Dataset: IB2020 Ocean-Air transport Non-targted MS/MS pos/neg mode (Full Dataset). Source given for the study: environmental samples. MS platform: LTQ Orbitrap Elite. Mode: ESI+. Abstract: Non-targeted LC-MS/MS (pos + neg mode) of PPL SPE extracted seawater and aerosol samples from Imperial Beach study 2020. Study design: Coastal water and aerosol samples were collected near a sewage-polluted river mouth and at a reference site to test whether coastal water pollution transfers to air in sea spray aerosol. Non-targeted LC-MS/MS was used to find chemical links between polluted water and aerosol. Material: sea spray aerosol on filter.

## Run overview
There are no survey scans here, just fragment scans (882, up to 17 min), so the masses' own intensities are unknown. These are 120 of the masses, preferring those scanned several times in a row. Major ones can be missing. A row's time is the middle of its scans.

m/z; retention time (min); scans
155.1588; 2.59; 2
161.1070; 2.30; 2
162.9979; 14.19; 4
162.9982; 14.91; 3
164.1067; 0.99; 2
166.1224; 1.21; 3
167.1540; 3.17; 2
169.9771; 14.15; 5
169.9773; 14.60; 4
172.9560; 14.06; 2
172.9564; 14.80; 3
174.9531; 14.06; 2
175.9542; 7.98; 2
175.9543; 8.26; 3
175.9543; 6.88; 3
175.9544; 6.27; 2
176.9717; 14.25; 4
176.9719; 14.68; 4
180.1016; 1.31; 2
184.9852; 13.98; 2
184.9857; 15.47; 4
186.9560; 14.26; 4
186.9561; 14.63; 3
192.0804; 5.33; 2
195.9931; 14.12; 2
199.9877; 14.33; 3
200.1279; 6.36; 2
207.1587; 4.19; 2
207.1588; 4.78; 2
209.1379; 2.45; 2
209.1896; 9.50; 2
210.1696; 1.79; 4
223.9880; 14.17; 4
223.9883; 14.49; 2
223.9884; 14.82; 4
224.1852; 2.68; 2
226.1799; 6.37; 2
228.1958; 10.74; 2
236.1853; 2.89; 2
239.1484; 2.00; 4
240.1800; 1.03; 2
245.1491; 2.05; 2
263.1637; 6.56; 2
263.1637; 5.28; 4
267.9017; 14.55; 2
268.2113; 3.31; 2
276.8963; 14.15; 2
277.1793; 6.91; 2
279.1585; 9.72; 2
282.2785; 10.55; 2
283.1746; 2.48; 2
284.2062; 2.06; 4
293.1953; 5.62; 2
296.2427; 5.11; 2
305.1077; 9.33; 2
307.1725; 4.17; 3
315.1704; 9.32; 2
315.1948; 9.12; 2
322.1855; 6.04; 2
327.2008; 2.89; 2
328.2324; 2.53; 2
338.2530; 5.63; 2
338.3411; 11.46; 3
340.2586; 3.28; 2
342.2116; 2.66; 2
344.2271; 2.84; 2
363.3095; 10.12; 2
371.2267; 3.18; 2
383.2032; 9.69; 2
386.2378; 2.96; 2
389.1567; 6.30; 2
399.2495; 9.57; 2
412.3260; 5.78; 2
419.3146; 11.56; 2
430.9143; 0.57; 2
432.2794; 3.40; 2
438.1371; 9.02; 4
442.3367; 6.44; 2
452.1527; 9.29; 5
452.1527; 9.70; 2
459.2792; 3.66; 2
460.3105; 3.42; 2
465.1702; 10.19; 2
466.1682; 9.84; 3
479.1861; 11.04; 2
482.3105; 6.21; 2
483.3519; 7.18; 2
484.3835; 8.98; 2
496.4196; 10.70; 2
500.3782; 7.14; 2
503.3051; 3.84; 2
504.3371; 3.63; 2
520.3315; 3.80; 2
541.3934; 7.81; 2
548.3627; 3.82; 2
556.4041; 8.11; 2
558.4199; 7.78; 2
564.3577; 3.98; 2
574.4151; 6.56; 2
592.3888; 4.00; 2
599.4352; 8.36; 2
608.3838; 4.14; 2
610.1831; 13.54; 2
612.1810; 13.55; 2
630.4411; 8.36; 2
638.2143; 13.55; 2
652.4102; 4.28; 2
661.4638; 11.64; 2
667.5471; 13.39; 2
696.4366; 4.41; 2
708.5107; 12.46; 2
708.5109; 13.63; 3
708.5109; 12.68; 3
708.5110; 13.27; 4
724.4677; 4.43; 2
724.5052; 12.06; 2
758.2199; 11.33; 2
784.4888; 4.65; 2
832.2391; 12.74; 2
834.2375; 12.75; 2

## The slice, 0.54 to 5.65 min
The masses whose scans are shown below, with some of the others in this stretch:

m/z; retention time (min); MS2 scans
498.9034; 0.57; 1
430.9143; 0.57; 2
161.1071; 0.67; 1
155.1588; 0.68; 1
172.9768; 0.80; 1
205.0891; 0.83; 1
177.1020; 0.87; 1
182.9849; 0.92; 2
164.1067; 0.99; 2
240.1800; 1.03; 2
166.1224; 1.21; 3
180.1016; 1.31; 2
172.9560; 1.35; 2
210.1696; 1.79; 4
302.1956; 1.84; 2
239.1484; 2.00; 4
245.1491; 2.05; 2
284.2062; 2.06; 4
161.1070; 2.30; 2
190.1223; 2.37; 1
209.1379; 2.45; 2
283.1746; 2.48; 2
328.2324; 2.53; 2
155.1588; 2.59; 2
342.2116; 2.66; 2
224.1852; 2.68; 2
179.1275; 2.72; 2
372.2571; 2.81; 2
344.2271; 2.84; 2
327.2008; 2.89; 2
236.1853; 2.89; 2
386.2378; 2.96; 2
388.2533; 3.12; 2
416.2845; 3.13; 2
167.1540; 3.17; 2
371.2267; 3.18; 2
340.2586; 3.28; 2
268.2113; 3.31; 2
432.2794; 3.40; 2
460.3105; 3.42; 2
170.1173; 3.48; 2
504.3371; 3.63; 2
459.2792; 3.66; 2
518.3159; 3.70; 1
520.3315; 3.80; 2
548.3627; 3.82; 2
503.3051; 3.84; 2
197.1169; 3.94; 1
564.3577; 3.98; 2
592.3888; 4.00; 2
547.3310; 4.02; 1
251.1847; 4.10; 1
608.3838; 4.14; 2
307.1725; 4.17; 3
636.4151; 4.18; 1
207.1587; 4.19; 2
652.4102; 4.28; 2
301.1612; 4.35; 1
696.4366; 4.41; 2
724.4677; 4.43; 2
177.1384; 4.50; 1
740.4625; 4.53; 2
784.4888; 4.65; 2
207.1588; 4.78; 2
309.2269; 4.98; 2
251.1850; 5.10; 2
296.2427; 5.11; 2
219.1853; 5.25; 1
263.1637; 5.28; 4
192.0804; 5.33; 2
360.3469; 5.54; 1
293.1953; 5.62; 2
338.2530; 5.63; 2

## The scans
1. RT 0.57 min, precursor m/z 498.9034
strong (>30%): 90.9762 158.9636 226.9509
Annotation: Likely salt cluster ion.

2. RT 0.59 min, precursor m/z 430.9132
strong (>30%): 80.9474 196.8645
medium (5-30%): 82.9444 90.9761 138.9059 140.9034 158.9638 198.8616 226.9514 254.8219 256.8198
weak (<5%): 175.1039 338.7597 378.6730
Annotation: Likely salt cluster ion.

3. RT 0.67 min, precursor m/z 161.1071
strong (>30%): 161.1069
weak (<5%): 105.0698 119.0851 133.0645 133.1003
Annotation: Ion C10H13N2+, likely [M+H]+ of C10H12N2; structure open.

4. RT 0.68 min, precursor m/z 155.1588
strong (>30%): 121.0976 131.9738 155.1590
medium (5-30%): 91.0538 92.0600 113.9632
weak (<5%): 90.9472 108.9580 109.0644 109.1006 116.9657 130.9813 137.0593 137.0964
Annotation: No confident formula. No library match.

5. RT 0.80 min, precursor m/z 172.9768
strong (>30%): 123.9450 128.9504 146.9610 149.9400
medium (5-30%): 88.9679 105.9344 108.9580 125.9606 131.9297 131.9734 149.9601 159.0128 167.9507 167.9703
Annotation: Likely inorganic or metal-containing ion.

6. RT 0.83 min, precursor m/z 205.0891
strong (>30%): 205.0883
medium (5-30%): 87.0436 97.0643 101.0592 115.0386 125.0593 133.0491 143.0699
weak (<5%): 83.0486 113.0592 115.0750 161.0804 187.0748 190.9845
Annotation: Candidate ion formulas, none certain: C9H17O3S+, score 0.86. Under C9H17O3S+: peaks explained: 143.0699 C7H11O3+, 125.0593 C7H9O2+, 115.0750 C6H11O2+, 115.0386 C5H7O3+, 113.0592 C6H9O2+, 101.0592 C5H9O2+, 97.0643 C6H9O+, 87.0436 C4H7O2+, 83.0486 C5H7O+. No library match.

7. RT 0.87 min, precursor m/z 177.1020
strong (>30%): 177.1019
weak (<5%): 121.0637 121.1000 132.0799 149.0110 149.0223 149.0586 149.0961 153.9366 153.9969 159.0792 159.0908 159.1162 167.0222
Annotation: Best ion formula, uncertain: C10H13N2O+. The call may need more than this one scan.

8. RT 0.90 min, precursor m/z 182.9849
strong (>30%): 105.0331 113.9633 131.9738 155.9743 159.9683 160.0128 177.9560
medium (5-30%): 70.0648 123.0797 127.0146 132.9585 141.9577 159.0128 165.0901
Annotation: Likely inorganic or metal-containing ion.

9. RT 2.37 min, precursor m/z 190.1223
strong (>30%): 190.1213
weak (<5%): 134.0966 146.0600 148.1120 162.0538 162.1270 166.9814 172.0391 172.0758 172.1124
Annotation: Ion formula C12H16NO+; adduct and structure open.
Peak formulas, by exact mass: 134.0966 C9H12N+; 146.0600 C9H8NO+; 148.1120 C10H14N+; 162.1270 C11H16N+; 172.1124 C12H14N+; 190.1213 C12H16NO+ precursor

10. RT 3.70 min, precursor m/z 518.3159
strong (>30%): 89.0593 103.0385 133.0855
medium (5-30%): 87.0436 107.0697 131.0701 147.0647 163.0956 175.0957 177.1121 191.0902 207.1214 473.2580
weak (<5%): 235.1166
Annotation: Ion C22H48NO12+, likely [M+NH4]+ of C22H44O12; structure open. Class: Carboxylic acids and derivatives.
Structure candidates for C22H44O12 [M+NH4]+, most likely first: CCOC(=O)COCCOCCOCCOCCOCCOCCOCCOCCOCCO (in silico): 0.20; COC(=O)CCOCCOCCOCCOCCOCCOCCOCCOCCOCCO: 0.03; something else: 0.77
Peak formulas, by exact mass: 87.0436 C4H7O2+; 89.0593 C4H9O2+; 103.0385 C4H7O3+; 107.0697 C4H11O3+; 131.0701 C6H11O3+; 133.0855 C6H13O3+; 147.0647 C6H11O4+; 163.0956 C7H15O4+; 175.0957 C8H15O4+; 177.1121 C8H17O4+; 191.0902 C8H15O5+; 207.1214 C9H19O5+; 235.1166 C10H19O6+; 473.2580 C20H41O12+

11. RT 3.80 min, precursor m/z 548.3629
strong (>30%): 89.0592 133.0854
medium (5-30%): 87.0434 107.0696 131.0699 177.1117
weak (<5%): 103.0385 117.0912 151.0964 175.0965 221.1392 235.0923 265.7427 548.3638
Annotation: Ion C24H54NO12+, likely [M+NH4]+ of C24H50O12; structure open. Class: Organooxygen compounds.
Structure candidates for C24H50O12 [M+NH4]+, most likely first: CCOCCOCCOCCOCCOCCOCCOCCOCCOCCOCCOCCO (in silico): 0.13; something else: 0.87
Peak formulas, by exact mass: 87.0434 C4H7O2+; 89.0592 C4H9O2+; 107.0696 C4H11O3+; 131.0699 C6H11O3+; 133.0854 C6H13O3+; 177.1117 C8H17O4+; 548.3638 C24H54NO12+ precursor

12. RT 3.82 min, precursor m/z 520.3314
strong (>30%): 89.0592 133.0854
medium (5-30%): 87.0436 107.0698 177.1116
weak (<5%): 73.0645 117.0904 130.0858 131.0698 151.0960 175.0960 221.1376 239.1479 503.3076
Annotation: [M+NH4]+, C22H46O12, O(CCO)CCOCCOCCOCCOCCOCCOCCOCCOCCOCCO, undecaethylene glycol [level 2].
Peak formulas, by exact mass: 73.0645 C4H9O+; 87.0436 C4H7O2+; 89.0592 C4H9O2+; 131.0698 C6H11O3+; 133.0854 C6H13O3+; 175.0960 C8H15O4+; 177.1116 C8H17O4+; 221.1376 C10H21O5+

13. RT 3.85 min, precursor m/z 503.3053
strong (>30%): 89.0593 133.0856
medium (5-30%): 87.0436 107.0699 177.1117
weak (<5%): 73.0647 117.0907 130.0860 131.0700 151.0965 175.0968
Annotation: Comes out with scan 12, and the two masses fit one molecule, C22H46O12, as [M+NH4]+ there and [M+H]+ here. undecaethylene glycol, C22H46O12, [M+H]+, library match (level 2). SMILES OCCOCCOCCOCCOCCOCCOCCOCCOCCOCCOCCO. Class: Organic oxygen compounds / Organooxygen compounds.
Peak formulas, by exact mass: 87.0436 C4H7O2+; 89.0593 C4H9O2+; 107.0699 C4H11O3+; 117.0907 C6H13O2+; 131.0700 C6H11O3+; 133.0856 C6H13O3+; 175.0968 C8H15O4+; 177.1117 C8H17O4+

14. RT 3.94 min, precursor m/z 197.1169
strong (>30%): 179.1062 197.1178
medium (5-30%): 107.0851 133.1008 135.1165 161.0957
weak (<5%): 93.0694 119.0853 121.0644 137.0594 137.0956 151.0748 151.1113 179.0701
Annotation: [M+H]+, C11H16O3, CC1(C)CC(O)CC2(C)OC(=O)C=C12, Loliolide [level 2]. Class: Organoheterocyclic compounds > Benzofurans.
Peak formulas, by exact mass: 93.0694 C7H9+; 107.0851 C8H11+; 119.0853 C9H11+; 121.0644 C8H9O+; 133.1008 C10H13+; 135.1165 C10H15+; 137.0594 C8H9O2+; 137.0956 C9H13O+; 151.0748 C9H11O2+; 151.1113 C10H15O+; 161.0957 C11H13O+; 179.1062 C11H15O2+; 197.1178 C11H17O3+ precursor

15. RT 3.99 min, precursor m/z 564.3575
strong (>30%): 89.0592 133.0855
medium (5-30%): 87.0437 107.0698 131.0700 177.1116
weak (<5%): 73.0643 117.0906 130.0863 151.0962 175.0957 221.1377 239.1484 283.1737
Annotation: Tentative: dodecaethylene glycol (C24H50O13, [M+NH4]+), C(COCCOCCOCCO)OCCOCCOCCOCCOCCOCCOCCOCCO, or a close isomer. (Organooxygen compounds).
Peak formulas, by exact mass: 73.0643 C4H9O+; 87.0437 C4H7O2+; 89.0592 C4H9O2+; 117.0906 C6H13O2+; 131.0700 C6H11O3+; 133.0855 C6H13O3+; 175.0957 C8H15O4+; 177.1116 C8H17O4+; 221.1377 C10H21O5+

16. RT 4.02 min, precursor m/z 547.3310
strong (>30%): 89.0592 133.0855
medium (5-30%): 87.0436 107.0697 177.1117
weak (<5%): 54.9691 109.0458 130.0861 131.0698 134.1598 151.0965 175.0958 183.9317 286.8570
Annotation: Comes out with scan 15, and the two masses fit one molecule, C24H50O13, as [M+NH4]+ there and [M+H]+ here. [M+H]+ of C24H50O13, probably dodecaethylene glycol, OCCOCCOCCOCCOCCOCCOCCOCCOCCOCCOCCOCCO. Class: Organooxygen compounds.
Structure candidates for C24H50O13 [M+H]+, most likely first: dodecaethylene glycol, OCCOCCOCCOCCOCCOCCOCCOCCOCCOCCOCCOCCO: 0.84; something else: 0.16
Peak formulas, by exact mass: 87.0436 C4H7O2+; 89.0592 C4H9O2+; 107.0697 C4H11O3+; 133.0855 C6H13O3+; 177.1117 C8H17O4+

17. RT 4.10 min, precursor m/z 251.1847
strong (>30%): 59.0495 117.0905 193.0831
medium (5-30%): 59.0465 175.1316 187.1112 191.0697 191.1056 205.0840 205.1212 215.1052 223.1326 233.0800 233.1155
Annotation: Ion C12H27O5+, likely [M+H]+ of C12H26O5; structure open.
Structure candidates for C12H26O5 [M+H]+, most likely first: Tetrapropylene glycol, CC(O)COC(C)COC(C)COC(C)CO: 0.20; CC(O)COCC(C)OC(C)COCC(C)O: 0.05; CC(O)COC(C)COCC(C)OCC(C)O: 0.04; 1-[2-[2-(2-hydroxypropoxy)propoxy]propoxy]propan-2-ol, CC(O)COCC(C)OCC(C)OCC(C)O: 0.04; something else: 0.67
Peak formulas, by exact mass: 59.0495 C3H7O+; 117.0905 C6H13O2+; 175.1316 C9H19O3+

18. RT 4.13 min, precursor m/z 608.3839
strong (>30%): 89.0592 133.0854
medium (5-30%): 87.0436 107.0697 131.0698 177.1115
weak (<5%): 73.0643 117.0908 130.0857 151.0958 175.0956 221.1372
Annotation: Tentative: HO-PEG13-OH (C26H54O14, [M+NH4]+), OCCOCCOCCOCCOCCOCCOCCOCCOCCOCCOCCOCCOCCO, or a close isomer.
Peak formulas, by exact mass: 73.0643 C4H9O+; 87.0436 C4H7O2+; 89.0592 C4H9O2+; 117.0908 C6H13O2+; 133.0854 C6H13O3+; 177.1115 C8H17O4+; 221.1372 C10H21O5+

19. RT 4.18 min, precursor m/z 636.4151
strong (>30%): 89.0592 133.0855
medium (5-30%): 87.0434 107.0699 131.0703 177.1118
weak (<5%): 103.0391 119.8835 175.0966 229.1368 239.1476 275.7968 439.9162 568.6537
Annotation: Ion C28H62NO14+, likely [M+NH4]+ of C28H58O14; structure open.
Structure candidates for C28H58O14 [M+NH4]+, most likely first: CCOCCOCCOCCOCCOCCOCCOCCOCCOCCOCCOCCOCCOCCO: 0.19; OCCOCCOCCOCCOCCOCCOCCCCOCCOCCOCCOCCOCCOCCO (in silico): 0.13; something else: 0.68
Peak formulas, by exact mass: 87.0434 C4H7O2+; 89.0592 C4H9O2+; 103.0391 C4H7O3+; 107.0699 C4H11O3+; 131.0703 C6H11O3+; 133.0855 C6H13O3+; 175.0966 C8H15O4+; 177.1118 C8H17O4+; 239.1476 C10H23O6+

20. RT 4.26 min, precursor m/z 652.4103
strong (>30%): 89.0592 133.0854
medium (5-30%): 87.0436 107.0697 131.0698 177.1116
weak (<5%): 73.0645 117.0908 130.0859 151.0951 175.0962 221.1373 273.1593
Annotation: Level 3: C28H58O15 | [M+NH4]+ | HO-PEG14-OH or isomer | OCCOCCOCCOCCOCCOCCOCCOCCOCCOCCOCCOCCOCCOCCO.
Peak formulas, by exact mass: 73.0645 C4H9O+; 87.0436 C4H7O2+; 89.0592 C4H9O2+; 117.0908 C6H13O2+; 131.0698 C6H11O3+; 133.0854 C6H13O3+; 175.0962 C8H15O4+; 177.1116 C8H17O4+; 221.1373 C10H21O5+

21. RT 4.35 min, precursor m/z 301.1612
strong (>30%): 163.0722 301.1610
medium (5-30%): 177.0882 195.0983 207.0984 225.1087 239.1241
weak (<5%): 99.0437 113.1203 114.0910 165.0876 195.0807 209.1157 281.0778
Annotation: Ion C11H21N6O4+, likely [M+H]+ of C11H20N6O4; structure open.
Structure candidates, most likely first: COCNc1nc(N(CO)COC)nc(N(CO)COC)n1 as [M+H-H2O]+: 0.18; COCNc1nc(NC(C)=O)nc(N(COC)COC)n1 as [M+H]+: 0.07; COCN(CO)c1nc(NCO)nc(N(COC)COC)n1 as [M+H-H2O]+: 0.06; COCNc1nc(N(C)COC)nc(N(C=O)COC)n1 as [M+H]+: 0.04; something else: 0.65
Peak formulas, by exact mass: 114.0910 C6H12NO+; 163.0722 C6H7N6+; 165.0876 C6H9N6+; 177.0882 C9H11N3O+•; 195.0983 C7H11N6O+; 207.0984 C8H11N6O+; 225.1087 C8H13N6O2+; 239.1241 C9H15N6O2+; 301.1610 C11H21N6O4+ precursor

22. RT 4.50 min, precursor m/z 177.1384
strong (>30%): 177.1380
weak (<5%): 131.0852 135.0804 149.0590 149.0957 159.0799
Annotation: Best ion formula, uncertain: C11H17N2+. This ion alone may not settle the call.

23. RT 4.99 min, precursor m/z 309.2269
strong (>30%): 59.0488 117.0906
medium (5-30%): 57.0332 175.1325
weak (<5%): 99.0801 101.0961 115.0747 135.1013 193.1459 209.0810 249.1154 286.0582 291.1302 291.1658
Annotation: Ion C15H33O6+, likely [M+H]+ of C15H32O6; structure open. Class: Organooxygen compounds.
Peak formulas, by exact mass: 57.0332 C3H5O+; 59.0488 C3H7O+; 117.0906 C6H13O2+; 175.1325 C9H19O3+

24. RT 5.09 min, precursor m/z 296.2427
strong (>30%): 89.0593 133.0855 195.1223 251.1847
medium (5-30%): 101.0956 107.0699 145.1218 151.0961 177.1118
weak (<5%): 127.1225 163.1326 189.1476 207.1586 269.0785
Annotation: Ion C14H34NO5+, likely [M+NH4]+ of C14H30O5; structure open.
Structure candidates for C14H30O5 [M+NH4]+, most likely first: 1-[2-[2-[2-(2-ethoxyethoxy)ethoxy]ethoxy]ethoxy]butane, CCCCOCCOCCOCCOCCOCC: 0.36; something else: 0.64
Peak formulas, by exact mass: 89.0593 C4H9O2+; 101.0956 C6H13O+; 107.0699 C4H11O3+; 133.0855 C6H13O3+; 145.1218 C8H17O2+; 151.0961 C6H15O4+; 195.1223 C8H19O5+; 251.1847 C12H27O5+

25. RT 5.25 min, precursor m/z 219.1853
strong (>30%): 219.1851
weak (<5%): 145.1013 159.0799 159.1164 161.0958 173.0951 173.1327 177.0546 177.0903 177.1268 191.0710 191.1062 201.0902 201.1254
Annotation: Low-mass fragments fit 159.1164 C12H15+. No confident formula. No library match.

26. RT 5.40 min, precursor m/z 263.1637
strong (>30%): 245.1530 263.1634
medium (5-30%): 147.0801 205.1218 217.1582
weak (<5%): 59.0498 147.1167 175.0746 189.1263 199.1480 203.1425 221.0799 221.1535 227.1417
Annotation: Ion formula C16H23O3+; adduct and structure open.
Peak formulas, by exact mass: 147.0801 C10H11O+; 203.1425 C14H19O+; 205.1218 C13H17O2+; 217.1582 C15H21O+; 245.1530 C16H21O2+; 263.1634 C16H23O3+ precursor

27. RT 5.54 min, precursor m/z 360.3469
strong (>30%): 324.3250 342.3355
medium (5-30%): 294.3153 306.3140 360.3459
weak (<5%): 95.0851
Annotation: Ion C21H46NO3+, likely [M+H]+ of C21H45NO3; structure open.
Peak formulas, by exact mass: 294.3153 C20H40N+; 306.3140 C21H40N+; 324.3250 C21H42NO+; 342.3355 C21H44NO2+; 360.3459 C21H46NO3+ precursor

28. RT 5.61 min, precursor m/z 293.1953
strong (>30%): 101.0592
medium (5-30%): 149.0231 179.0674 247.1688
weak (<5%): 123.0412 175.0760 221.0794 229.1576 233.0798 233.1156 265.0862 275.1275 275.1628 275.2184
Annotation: Ion formula C14H29O6+; adduct and structure open.
Peak formulas, by exact mass: 101.0592 C5H9O2+

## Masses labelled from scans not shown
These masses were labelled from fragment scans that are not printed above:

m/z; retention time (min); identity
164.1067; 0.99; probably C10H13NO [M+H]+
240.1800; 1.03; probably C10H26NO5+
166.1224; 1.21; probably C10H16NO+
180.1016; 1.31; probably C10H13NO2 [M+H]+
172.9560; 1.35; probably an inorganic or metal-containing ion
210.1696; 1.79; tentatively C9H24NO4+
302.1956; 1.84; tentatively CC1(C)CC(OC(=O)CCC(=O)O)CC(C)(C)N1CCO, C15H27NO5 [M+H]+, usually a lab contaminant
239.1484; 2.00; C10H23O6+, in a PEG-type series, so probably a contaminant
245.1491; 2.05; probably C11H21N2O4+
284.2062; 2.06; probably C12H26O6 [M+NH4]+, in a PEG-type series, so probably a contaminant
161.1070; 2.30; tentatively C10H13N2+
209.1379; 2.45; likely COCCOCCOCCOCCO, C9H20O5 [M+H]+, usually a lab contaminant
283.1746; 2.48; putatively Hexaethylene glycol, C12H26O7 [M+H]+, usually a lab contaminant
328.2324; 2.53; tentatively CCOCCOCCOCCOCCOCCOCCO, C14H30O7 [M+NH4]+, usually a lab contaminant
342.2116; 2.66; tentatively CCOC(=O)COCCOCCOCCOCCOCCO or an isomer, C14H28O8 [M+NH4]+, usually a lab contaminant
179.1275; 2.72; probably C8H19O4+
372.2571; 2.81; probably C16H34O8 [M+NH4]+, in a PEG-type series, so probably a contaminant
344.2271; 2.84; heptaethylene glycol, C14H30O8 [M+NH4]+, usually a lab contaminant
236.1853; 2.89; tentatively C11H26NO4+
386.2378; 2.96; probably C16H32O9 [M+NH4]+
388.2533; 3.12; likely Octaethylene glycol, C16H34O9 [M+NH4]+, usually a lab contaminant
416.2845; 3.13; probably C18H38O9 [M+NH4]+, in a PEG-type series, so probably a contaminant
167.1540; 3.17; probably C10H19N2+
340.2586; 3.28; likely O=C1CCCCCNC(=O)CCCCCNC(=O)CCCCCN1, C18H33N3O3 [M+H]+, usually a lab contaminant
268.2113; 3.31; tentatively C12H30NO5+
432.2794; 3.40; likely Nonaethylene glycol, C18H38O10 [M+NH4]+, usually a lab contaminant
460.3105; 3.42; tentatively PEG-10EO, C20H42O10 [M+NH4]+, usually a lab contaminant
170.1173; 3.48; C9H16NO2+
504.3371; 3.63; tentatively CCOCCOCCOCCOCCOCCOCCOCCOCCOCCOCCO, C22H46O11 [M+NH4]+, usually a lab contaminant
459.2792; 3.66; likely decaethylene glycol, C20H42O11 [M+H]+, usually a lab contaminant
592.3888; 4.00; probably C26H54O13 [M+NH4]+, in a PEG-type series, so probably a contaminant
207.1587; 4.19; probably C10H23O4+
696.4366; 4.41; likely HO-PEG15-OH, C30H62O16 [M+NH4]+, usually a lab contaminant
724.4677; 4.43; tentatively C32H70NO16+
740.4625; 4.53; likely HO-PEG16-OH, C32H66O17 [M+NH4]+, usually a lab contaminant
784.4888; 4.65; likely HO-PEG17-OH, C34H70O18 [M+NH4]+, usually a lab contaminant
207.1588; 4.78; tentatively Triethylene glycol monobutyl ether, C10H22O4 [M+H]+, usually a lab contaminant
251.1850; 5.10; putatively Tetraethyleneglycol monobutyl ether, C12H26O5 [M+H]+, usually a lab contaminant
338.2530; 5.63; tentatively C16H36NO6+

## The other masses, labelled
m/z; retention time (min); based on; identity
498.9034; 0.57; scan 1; probably a salt cluster ion
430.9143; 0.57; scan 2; probably a salt cluster ion
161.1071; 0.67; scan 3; probably C10H12N2 [M+H]+
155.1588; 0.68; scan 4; unknown
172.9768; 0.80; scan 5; probably an inorganic or metal-containing ion
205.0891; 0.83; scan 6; unknown
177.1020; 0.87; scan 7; tentatively C10H13N2O+
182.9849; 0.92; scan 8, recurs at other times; probably an inorganic or metal-containing ion (perhaps background, or a peak's tail)
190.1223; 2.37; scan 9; C12H16NO+
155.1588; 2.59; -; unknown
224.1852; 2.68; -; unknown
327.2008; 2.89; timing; probably [M+H]+ of the molecule that gives 344.2271 (heptaethylene glycol), usually a lab contaminant
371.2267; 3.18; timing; probably [M+H]+ of the molecule that gives 388.2533 (likely Octaethylene glycol), usually a lab contaminant
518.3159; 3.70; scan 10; probably C22H44O12 [M+NH4]+
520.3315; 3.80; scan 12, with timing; probably [M+NH4]+ of the molecule that gives 503.3051 (putatively undecaethylene glycol), usually a lab contaminant
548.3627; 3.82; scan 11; probably C24H50O12 [M+NH4]+, in a PEG-type series, so probably a contaminant
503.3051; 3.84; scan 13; putatively undecaethylene glycol, C22H46O12 [M+H]+, usually a lab contaminant
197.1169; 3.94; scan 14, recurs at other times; putatively Loliolide, C11H16O3 [M+H]+ (perhaps background, or a peak's tail)
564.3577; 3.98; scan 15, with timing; probably [M+NH4]+ of the molecule that gives 547.3310 (likely dodecaethylene glycol), usually a lab contaminant
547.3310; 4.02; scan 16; likely dodecaethylene glycol, C24H50O13 [M+H]+, usually a lab contaminant
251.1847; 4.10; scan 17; probably C12H26O5 [M+H]+
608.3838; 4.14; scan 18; tentatively HO-PEG13-OH or an isomer, C26H54O14 [M+NH4]+, usually a lab contaminant
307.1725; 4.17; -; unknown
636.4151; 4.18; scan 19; probably C28H58O14 [M+NH4]+, in a PEG-type series, so probably a contaminant
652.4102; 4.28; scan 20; tentatively HO-PEG14-OH or an isomer, C28H58O15 [M+NH4]+, usually a lab contaminant
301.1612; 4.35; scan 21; probably C11H20N6O4 [M+H]+
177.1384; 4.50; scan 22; tentatively C11H17N2+
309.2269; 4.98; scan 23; probably C15H32O6 [M+H]+
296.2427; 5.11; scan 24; probably C14H30O5 [M+NH4]+
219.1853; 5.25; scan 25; unknown
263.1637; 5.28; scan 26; C16H23O3+
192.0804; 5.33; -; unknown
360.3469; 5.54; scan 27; probably C21H45NO3 [M+H]+
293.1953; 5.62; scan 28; C14H29O6+

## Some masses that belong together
- At 2.84 min, 2 masses probably come from one molecule, heptaethylene glycol (C14H30O8), usually a lab contaminant: 344.2271 [M+NH4]+ and 327.2008 [M+H]+.
- At 3.12 min, 2 masses probably come from one molecule, likely Octaethylene glycol (C16H34O9), usually a lab contaminant: 388.2533 [M+NH4]+ and 371.2267 [M+H]+.
- At 3.84 min, 2 masses probably come from one molecule, putatively undecaethylene glycol (C22H46O12), usually a lab contaminant: 503.3051 [M+H]+ and 520.3315 [M+NH4]+.
- At 4.02 min, 2 masses probably come from one molecule, likely dodecaethylene glycol (C24H50O13), usually a lab contaminant: 547.3310 [M+H]+ and 564.3577 [M+NH4]+.